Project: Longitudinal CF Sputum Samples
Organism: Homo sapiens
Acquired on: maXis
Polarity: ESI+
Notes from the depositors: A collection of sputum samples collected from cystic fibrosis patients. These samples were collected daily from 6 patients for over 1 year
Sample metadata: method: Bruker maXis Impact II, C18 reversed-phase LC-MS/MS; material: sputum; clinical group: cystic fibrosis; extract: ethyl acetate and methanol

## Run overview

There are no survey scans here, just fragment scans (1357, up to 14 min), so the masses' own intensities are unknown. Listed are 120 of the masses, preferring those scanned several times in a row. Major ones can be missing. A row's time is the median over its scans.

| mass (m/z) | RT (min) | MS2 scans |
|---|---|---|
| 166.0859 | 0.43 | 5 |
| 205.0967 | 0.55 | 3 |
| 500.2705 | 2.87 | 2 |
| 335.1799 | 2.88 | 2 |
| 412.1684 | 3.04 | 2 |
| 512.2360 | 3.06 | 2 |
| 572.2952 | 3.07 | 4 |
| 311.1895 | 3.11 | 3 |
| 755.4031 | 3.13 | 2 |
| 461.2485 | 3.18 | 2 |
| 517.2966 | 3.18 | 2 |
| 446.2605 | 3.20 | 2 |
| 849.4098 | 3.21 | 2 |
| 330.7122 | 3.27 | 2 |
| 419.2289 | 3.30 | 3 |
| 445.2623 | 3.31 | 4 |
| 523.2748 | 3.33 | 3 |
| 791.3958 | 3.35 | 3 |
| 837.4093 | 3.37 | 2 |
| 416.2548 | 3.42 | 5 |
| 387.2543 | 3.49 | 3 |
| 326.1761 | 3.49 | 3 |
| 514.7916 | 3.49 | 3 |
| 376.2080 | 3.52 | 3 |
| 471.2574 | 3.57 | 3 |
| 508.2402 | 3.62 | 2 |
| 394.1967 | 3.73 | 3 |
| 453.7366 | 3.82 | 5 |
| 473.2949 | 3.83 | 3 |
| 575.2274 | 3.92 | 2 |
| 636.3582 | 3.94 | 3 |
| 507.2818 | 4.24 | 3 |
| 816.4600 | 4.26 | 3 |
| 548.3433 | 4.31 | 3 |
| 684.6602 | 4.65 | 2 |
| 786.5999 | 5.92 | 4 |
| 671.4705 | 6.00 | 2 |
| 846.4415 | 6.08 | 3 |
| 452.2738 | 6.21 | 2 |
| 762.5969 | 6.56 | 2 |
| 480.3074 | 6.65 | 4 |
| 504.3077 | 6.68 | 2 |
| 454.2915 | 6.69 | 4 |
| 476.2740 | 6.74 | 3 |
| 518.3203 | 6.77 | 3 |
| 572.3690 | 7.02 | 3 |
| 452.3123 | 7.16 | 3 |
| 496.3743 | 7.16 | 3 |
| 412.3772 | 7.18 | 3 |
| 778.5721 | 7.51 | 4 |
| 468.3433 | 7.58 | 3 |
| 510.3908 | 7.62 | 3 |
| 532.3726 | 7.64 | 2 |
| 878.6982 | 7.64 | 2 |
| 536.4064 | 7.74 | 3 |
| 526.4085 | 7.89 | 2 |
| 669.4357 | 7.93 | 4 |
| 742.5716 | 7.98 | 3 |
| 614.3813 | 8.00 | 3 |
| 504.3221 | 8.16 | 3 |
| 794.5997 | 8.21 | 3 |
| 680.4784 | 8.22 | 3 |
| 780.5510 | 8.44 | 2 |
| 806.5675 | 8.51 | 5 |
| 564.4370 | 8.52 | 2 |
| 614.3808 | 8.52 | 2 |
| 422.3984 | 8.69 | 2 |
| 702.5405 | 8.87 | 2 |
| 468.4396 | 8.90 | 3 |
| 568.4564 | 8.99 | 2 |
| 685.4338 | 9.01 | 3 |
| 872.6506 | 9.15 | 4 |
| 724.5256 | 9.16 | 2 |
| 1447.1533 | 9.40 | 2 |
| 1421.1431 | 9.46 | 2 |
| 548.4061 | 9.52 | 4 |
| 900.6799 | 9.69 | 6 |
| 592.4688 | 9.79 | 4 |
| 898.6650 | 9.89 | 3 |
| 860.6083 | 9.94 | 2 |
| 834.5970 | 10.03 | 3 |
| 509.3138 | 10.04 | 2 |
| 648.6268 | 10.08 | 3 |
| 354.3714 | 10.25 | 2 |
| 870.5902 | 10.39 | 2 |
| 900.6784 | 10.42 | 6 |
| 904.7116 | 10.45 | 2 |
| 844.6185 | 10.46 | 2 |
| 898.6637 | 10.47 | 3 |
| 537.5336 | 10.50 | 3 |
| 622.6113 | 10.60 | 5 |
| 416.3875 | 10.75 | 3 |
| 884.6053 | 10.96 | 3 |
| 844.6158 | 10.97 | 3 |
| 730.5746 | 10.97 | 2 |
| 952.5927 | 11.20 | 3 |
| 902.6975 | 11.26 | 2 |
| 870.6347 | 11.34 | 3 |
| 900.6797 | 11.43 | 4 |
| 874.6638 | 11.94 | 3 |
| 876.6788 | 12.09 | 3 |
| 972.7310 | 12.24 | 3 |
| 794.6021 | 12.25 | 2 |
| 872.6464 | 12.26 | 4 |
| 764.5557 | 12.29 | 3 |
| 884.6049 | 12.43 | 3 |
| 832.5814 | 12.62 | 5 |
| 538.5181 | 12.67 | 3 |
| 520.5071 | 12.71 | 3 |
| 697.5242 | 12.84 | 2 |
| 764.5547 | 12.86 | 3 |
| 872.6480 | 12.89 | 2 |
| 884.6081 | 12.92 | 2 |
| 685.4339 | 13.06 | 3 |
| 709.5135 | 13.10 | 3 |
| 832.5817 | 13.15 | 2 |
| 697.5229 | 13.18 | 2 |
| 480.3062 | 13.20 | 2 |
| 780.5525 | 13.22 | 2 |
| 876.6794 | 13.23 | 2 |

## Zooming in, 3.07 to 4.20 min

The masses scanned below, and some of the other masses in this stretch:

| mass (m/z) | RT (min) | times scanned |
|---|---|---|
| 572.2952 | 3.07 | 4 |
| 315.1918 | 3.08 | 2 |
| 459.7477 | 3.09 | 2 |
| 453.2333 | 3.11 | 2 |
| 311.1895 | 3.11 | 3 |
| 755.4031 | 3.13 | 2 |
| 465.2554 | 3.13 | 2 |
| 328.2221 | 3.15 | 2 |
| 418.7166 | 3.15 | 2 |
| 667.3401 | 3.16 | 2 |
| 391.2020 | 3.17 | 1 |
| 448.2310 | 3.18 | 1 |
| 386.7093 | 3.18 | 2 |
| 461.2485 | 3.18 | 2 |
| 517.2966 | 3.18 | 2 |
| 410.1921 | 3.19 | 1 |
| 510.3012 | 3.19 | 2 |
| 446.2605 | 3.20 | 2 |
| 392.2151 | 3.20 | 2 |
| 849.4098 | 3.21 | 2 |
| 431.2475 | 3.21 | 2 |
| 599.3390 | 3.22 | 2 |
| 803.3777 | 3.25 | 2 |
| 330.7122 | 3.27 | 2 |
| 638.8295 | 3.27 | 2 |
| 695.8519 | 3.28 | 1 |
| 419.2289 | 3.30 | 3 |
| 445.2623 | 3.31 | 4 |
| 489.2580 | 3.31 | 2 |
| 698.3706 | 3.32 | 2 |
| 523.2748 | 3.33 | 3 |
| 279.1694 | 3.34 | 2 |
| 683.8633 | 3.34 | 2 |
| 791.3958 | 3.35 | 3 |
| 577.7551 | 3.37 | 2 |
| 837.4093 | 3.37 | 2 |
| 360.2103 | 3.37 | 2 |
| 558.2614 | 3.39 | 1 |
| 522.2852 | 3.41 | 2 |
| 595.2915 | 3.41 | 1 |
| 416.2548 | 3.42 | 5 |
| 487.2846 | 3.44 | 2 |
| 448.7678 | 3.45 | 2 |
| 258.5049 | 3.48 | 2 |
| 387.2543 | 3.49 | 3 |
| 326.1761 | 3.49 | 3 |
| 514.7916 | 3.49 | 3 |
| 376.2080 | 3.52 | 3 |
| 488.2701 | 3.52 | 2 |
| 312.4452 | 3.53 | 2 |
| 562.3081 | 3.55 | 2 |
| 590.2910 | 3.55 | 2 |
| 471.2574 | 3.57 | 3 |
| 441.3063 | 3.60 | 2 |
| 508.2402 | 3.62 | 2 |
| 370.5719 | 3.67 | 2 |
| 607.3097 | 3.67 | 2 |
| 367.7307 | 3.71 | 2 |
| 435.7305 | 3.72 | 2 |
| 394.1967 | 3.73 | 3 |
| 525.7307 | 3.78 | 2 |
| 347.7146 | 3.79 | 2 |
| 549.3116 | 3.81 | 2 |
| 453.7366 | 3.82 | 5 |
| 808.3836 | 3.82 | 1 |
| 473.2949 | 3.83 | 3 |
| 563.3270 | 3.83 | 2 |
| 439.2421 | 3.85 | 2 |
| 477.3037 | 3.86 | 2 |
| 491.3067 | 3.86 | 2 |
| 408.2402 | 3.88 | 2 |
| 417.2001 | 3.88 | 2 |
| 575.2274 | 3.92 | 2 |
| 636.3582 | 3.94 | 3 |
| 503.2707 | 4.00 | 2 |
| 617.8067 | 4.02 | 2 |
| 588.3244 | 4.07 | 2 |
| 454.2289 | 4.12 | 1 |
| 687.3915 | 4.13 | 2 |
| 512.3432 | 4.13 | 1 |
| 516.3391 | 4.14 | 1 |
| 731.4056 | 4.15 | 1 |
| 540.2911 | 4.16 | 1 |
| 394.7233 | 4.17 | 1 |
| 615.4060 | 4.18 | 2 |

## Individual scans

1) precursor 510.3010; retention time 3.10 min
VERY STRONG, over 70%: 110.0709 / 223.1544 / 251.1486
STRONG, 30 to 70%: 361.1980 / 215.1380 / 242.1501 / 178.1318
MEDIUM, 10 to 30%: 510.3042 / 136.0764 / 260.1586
C23H40N7O6+; most likely C23H39N7O6 as [M+H]+. No structure assigned.
Fragment ions: m/z 510.3042 precursor; m/z 361.1980 C17H25N6O3+; m/z 223.1544 C11H19N4O+; m/z 215.1380 C10H19N2O3+; m/z 110.0709 C5H8N3+

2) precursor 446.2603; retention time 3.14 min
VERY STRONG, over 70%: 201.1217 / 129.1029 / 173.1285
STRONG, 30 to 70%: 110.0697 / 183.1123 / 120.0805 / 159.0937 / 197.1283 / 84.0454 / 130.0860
Low-mass fragments fit 130.0860 C6H12NO2+, 120.0805 C8H10N+.

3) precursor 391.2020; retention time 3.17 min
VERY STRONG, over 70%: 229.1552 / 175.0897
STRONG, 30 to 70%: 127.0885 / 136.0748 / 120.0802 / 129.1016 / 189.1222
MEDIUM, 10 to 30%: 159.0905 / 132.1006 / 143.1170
Low-mass fragments fit 143.1170 C7H15N2O+, 136.0748 C8H10NO+, 129.1016 C6H13N2O+, 120.0802 C8H10N+.

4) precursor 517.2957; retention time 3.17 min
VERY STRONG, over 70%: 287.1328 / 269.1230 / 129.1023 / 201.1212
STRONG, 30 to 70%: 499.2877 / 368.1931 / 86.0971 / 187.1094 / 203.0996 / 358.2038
C22H41N6O8+; most likely C22H40N6O8 as [M+H]+. No structure assigned. A better scan would help confirm this.
Fragment ions: m/z 187.1094 C11H13N3+•; m/z 129.1023 C6H13N2O+; m/z 86.0971 C5H12N+

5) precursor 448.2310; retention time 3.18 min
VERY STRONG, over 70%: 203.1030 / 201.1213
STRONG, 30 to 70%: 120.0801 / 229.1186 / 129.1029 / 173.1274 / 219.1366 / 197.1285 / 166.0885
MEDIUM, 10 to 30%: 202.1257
Low-mass fragments fit 173.1274 C8H17N2O2+, 120.0801 C8H10N+.

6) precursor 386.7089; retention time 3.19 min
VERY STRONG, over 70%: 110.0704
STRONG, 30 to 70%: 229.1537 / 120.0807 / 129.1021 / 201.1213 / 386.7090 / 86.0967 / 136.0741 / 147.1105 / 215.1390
Low-mass fragments fit 129.1021 C6H13N2O+, 120.0807 C8H10N+, 86.0967 C5H12N+.

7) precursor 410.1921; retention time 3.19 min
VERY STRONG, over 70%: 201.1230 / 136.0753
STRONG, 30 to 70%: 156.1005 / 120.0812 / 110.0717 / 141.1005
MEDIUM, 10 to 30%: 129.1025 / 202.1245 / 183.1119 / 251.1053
C19H28N3O7+; most likely C19H27N3O7 as [M+H]+. No structure assigned. Likely class: Polypeptides.
Fragment ions: m/z 251.1053 C17H15O2+; m/z 201.1230 C9H17N2O3+; m/z 183.1119 C9H15N2O2+; m/z 156.1005 C8H14NO2+; m/z 136.0753 C8H10NO+; m/z 129.1025 C6H13N2O+; m/z 120.0812 C8H10N+; m/z 110.0717 C5H8N3+

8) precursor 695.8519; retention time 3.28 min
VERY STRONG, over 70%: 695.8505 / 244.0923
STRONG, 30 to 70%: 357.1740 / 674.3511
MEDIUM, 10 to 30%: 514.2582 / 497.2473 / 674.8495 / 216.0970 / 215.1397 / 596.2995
Unassigned.

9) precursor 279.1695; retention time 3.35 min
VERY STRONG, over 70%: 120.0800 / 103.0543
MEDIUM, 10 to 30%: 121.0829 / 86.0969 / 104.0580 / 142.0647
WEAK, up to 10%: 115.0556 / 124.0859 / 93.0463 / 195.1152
C15H23N2O3+; most likely C15H22N2O3 as [M+H]+. No structure assigned. Likely class: Carboxylic acids and derivatives.
Possible structures for C15H22N2O3 [M+H]+ (probability): H-Phe-Leu-OH, CC(C)CC(NC(=O)C(N)Cc1ccccc1)C(=O)O (0.14); Phenylalanylisoleucine, CCC(C)C(NC(=O)C(N)Cc1ccccc1)C(=O)O (0.05); none of these (0.81)
Fragment ions: m/z 142.0647 C10H8N+; m/z 120.0800 C8H10N+; m/z 103.0543 C8H7+; m/z 86.0969 C5H12N+

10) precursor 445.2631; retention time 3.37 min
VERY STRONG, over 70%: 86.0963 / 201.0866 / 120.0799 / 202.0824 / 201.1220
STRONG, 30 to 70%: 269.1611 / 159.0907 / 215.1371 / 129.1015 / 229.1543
Low-mass fragments fit 159.0907 C10H11N2+, 129.1015 C6H13N2O+, 120.0799 C8H10N+, 86.0963 C5H12N+.

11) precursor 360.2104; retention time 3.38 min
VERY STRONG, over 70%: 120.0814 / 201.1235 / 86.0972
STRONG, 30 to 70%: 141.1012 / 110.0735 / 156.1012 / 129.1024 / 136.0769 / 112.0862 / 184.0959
Tentative composition C16H30N3O6+. A better scan would help confirm this.
Fragment ions: m/z 201.1235 C9H17N2O3+; m/z 184.0959 C9H14NO3+; m/z 156.1012 C8H14NO2+; m/z 141.1012 C7H13N2O+; m/z 129.1024 C6H13N2O+; m/z 120.0814 C8H10N+; m/z 112.0862 C5H10N3+

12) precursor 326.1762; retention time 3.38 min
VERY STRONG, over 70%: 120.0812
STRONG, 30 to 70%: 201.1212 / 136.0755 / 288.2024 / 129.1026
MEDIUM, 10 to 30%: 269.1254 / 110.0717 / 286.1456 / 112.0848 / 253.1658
Low-mass fragments fit 136.0755 C8H10NO+.

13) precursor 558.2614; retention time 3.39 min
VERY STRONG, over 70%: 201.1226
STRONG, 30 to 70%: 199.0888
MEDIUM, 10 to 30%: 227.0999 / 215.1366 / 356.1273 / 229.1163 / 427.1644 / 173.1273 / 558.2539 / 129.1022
Low-mass fragments fit 129.1022 C6H13N2O+.

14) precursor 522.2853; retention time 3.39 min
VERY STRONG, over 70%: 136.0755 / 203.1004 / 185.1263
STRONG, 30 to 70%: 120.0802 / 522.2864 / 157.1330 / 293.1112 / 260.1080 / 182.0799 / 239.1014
Low-mass fragments fit 157.1330 C8H17N2O+, 136.0755 C8H10NO+, 120.0802 C8H10N+.

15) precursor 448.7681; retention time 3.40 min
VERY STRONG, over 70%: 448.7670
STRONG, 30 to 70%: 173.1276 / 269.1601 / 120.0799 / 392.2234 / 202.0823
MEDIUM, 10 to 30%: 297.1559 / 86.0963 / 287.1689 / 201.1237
Low-mass fragments fit 173.1276 C8H17N2O2+, 120.0799 C8H10N+, 86.0963 C5H12N+.

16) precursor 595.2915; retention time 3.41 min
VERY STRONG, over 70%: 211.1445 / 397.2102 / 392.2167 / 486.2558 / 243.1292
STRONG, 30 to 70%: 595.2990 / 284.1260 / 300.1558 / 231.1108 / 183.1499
Unknown.

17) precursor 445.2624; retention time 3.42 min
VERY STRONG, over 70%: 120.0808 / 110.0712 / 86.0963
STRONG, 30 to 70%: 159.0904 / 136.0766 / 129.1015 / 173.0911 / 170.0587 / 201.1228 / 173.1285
Low-mass fragments fit 173.0911 C7H13N2O3+, 129.1015 C6H13N2O+, 120.0808 C8H10N+, 110.0712 C5H8N3+, 86.0963 C5H12N+.

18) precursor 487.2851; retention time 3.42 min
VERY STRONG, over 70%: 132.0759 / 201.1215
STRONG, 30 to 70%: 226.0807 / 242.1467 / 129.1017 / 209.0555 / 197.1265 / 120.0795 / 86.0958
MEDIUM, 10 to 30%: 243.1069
Tentative composition C21H39N6O7+.
Fragment ions: m/z 226.0807 C9H12N3O4+; m/z 197.1265 C8H15N5O+•; m/z 132.0759 C4H10N3O2+; m/z 129.1017 C6H13N2O+; m/z 120.0795 C8H10N+; m/z 86.0958 C5H12N+

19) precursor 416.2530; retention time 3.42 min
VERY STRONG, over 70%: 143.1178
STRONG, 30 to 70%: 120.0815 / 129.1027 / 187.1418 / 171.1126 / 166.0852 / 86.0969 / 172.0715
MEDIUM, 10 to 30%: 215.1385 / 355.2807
Low-mass fragments fit 172.0715 C6H10N3O3+, 171.1126 C8H15N2O2+, 143.1178 C7H15N2O+.

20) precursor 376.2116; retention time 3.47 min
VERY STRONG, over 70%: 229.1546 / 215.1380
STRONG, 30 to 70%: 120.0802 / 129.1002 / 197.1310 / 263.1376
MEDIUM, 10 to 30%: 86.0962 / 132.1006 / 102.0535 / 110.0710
Low-mass fragments fit 120.0802 C8H10N+, 110.0710 C5H8N3+, 86.0962 C5H12N+.

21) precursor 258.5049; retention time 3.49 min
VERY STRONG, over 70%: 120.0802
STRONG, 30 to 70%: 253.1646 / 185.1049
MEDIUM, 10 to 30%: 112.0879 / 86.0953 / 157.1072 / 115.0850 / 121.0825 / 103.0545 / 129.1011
Unknown.

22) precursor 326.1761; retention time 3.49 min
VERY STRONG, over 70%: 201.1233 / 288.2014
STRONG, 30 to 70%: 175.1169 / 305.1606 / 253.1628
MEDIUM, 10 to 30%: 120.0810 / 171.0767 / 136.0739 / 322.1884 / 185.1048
Unknown.

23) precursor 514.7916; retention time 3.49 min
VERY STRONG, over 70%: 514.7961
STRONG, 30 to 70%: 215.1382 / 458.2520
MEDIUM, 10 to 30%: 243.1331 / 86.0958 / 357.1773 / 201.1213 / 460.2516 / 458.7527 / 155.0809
Low-mass fragments fit 155.0809 C7H11N2O2+, 86.0958 C5H12N+.

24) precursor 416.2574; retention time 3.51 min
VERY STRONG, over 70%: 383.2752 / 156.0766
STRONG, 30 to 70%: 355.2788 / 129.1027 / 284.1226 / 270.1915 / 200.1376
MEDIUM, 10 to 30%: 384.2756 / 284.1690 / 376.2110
Low-mass fragments fit 156.0766 C6H10N3O2+.

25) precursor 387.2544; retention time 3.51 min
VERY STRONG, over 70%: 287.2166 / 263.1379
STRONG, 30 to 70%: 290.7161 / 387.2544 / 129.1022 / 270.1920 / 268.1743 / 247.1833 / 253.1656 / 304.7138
Low-mass fragments fit 129.1022 C6H13N2O+.

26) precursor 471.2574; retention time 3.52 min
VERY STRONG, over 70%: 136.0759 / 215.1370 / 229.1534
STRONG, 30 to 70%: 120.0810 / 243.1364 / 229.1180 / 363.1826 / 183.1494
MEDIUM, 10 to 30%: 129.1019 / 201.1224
Low-mass fragments fit 129.1019 C6H13N2O+.

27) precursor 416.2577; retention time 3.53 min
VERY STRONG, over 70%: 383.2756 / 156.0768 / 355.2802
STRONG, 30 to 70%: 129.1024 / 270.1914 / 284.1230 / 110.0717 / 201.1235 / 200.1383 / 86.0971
Not annotated.

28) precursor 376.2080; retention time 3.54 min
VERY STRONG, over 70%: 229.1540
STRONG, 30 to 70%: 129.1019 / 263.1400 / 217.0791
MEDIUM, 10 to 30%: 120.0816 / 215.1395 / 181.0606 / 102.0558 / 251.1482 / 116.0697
Low-mass fragments fit 129.1019 C6H13N2O+.

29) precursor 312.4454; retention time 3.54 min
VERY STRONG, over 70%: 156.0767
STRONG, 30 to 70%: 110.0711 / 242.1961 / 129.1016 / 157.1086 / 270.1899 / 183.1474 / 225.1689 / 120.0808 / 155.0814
Low-mass fragments fit 110.0711 C5H8N3+.

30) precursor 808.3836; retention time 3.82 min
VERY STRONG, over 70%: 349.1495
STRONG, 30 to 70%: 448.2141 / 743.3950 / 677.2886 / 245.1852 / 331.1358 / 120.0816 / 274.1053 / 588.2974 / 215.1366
Unassigned.

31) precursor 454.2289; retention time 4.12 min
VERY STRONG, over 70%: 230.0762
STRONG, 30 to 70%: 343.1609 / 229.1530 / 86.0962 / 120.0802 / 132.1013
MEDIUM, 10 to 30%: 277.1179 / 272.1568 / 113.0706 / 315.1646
Low-mass fragments fit 132.1013 C6H14NO2+, 120.0802 C8H10N+, 113.0706 C5H9N2O+, 86.0962 C5H12N+.

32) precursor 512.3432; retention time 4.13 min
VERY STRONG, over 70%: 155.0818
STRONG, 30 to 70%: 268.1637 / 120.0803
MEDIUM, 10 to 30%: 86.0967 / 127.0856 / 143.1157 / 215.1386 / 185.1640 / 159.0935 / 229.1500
Tentative composition C25H46N5O6+.
Fragment ions: m/z 268.1637 C13H22N3O3+; m/z 215.1386 C10H19N2O3+; m/z 185.1640 C10H21N2O+; m/z 155.0818 C7H11N2O2+; m/z 127.0856 C6H11N2O+; m/z 120.0803 C8H10N+; m/z 86.0967 C5H12N+

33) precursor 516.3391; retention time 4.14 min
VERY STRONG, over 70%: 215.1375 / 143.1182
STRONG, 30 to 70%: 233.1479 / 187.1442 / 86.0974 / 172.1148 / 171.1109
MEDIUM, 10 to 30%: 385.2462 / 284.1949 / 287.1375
C24H46N5O7+; most likely C24H45N5O7 as [M+H]+. No structure assigned. Likely class: Carboxylic acids and derivatives. A better scan would help confirm this.
Fragment ions: m/z 233.1479 C10H21N2O4+; m/z 215.1375 C10H19N2O3+; m/z 187.1442 C9H19N2O2+; m/z 143.1182 C7H15N2O+

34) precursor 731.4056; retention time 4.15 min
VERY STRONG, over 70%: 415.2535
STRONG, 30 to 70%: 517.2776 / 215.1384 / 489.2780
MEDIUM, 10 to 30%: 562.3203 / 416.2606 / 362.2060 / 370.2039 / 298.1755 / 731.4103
Tentative composition C35H55N8O9+. A better scan would help confirm this.
Fragment ions: m/z 731.4103 precursor; m/z 517.2776 C29H41O8+; m/z 416.2606 C17H34N7O5+; m/z 415.2535 C19H35N4O6+; m/z 370.2039 C11H28N7O7+; m/z 362.2060 C19H28N3O4+; m/z 298.1755 C14H24N3O4+; m/z 215.1384 C10H19N2O3+

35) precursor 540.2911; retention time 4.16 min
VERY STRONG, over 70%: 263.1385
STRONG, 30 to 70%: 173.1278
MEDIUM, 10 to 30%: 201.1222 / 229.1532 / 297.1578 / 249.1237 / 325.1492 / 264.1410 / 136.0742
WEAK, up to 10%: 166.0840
Low-mass fragments fit 173.1278 C8H17N2O2+.

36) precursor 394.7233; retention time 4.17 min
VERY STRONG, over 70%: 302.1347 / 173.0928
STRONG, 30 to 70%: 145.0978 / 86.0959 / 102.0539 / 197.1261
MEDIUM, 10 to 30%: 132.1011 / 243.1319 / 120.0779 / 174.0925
Low-mass fragments fit 132.1011 C6H14NO2+, 86.0959 C5H12N+.

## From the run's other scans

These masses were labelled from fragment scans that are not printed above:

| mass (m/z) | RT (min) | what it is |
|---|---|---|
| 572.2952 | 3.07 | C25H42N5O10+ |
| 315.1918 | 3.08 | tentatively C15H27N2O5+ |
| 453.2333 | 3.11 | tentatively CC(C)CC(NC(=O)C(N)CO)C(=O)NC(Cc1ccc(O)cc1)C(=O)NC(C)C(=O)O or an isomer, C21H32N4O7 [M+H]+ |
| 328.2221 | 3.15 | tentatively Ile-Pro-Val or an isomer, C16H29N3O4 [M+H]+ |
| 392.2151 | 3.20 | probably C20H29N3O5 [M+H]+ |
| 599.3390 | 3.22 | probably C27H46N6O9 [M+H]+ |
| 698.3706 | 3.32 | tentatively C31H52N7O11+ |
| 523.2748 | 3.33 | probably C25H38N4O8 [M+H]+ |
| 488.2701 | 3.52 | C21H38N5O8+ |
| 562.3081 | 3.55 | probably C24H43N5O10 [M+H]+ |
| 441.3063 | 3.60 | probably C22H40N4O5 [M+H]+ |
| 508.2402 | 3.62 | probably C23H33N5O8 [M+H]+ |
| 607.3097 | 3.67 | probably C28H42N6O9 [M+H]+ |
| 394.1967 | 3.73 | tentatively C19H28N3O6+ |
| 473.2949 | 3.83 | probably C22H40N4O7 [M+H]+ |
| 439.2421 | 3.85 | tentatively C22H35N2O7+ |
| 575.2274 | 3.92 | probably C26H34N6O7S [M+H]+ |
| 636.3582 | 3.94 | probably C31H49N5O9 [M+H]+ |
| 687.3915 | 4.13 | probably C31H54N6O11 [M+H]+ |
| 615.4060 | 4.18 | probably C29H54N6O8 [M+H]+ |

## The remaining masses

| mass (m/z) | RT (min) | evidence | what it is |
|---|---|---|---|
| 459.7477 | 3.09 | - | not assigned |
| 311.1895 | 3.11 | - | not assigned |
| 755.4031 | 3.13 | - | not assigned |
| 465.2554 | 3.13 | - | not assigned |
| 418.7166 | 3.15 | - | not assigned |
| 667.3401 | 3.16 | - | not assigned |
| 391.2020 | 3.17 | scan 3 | not assigned |
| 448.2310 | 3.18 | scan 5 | not assigned |
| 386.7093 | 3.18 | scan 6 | not assigned |
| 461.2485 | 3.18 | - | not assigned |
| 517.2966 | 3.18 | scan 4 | probably C22H40N6O8 [M+H]+ |
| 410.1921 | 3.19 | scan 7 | probably C19H27N3O7 [M+H]+ |
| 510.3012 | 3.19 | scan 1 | probably C23H39N7O6 [M+H]+ |
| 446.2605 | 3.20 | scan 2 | not assigned |
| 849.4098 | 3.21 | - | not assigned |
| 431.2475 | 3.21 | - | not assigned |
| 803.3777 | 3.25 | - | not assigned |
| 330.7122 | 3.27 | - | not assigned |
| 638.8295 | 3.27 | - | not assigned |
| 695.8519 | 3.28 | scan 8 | not assigned |
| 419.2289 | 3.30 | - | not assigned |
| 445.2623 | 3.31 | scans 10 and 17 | not assigned |
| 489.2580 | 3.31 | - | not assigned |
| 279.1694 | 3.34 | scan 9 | probably C15H22N2O3 [M+H]+ |
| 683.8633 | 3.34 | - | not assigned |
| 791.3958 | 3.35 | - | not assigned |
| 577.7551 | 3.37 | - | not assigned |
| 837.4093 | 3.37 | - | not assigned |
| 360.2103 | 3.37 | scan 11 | tentatively C16H30N3O6+ |
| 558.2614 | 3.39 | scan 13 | not assigned |
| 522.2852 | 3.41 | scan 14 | not assigned |
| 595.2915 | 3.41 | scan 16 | not assigned |
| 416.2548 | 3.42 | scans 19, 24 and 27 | not assigned |
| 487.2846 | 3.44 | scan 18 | tentatively C21H39N6O7+ |
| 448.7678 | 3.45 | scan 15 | not assigned |
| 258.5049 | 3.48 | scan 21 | not assigned |
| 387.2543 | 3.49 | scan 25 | not assigned |
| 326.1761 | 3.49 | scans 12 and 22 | not assigned |
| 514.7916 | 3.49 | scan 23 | not assigned |
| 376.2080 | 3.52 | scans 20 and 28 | not assigned |
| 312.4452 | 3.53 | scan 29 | not assigned |
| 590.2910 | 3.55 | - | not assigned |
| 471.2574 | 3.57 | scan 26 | not assigned |
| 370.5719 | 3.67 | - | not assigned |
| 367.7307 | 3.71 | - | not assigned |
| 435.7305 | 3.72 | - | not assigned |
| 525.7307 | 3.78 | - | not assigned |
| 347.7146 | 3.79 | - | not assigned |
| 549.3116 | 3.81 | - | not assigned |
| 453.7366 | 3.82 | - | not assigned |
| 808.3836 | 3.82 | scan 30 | not assigned |
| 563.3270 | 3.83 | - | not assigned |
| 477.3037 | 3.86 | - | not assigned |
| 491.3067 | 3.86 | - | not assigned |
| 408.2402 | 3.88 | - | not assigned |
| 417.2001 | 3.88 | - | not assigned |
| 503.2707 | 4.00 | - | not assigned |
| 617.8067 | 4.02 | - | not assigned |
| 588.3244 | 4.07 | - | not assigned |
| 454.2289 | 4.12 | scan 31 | not assigned |
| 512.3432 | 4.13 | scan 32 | tentatively C25H46N5O6+ |
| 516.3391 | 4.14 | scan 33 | probably C24H45N5O7 [M+H]+ |
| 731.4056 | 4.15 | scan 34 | tentatively C35H55N8O9+ |
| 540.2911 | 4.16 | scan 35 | not assigned |
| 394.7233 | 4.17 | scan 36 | not assigned |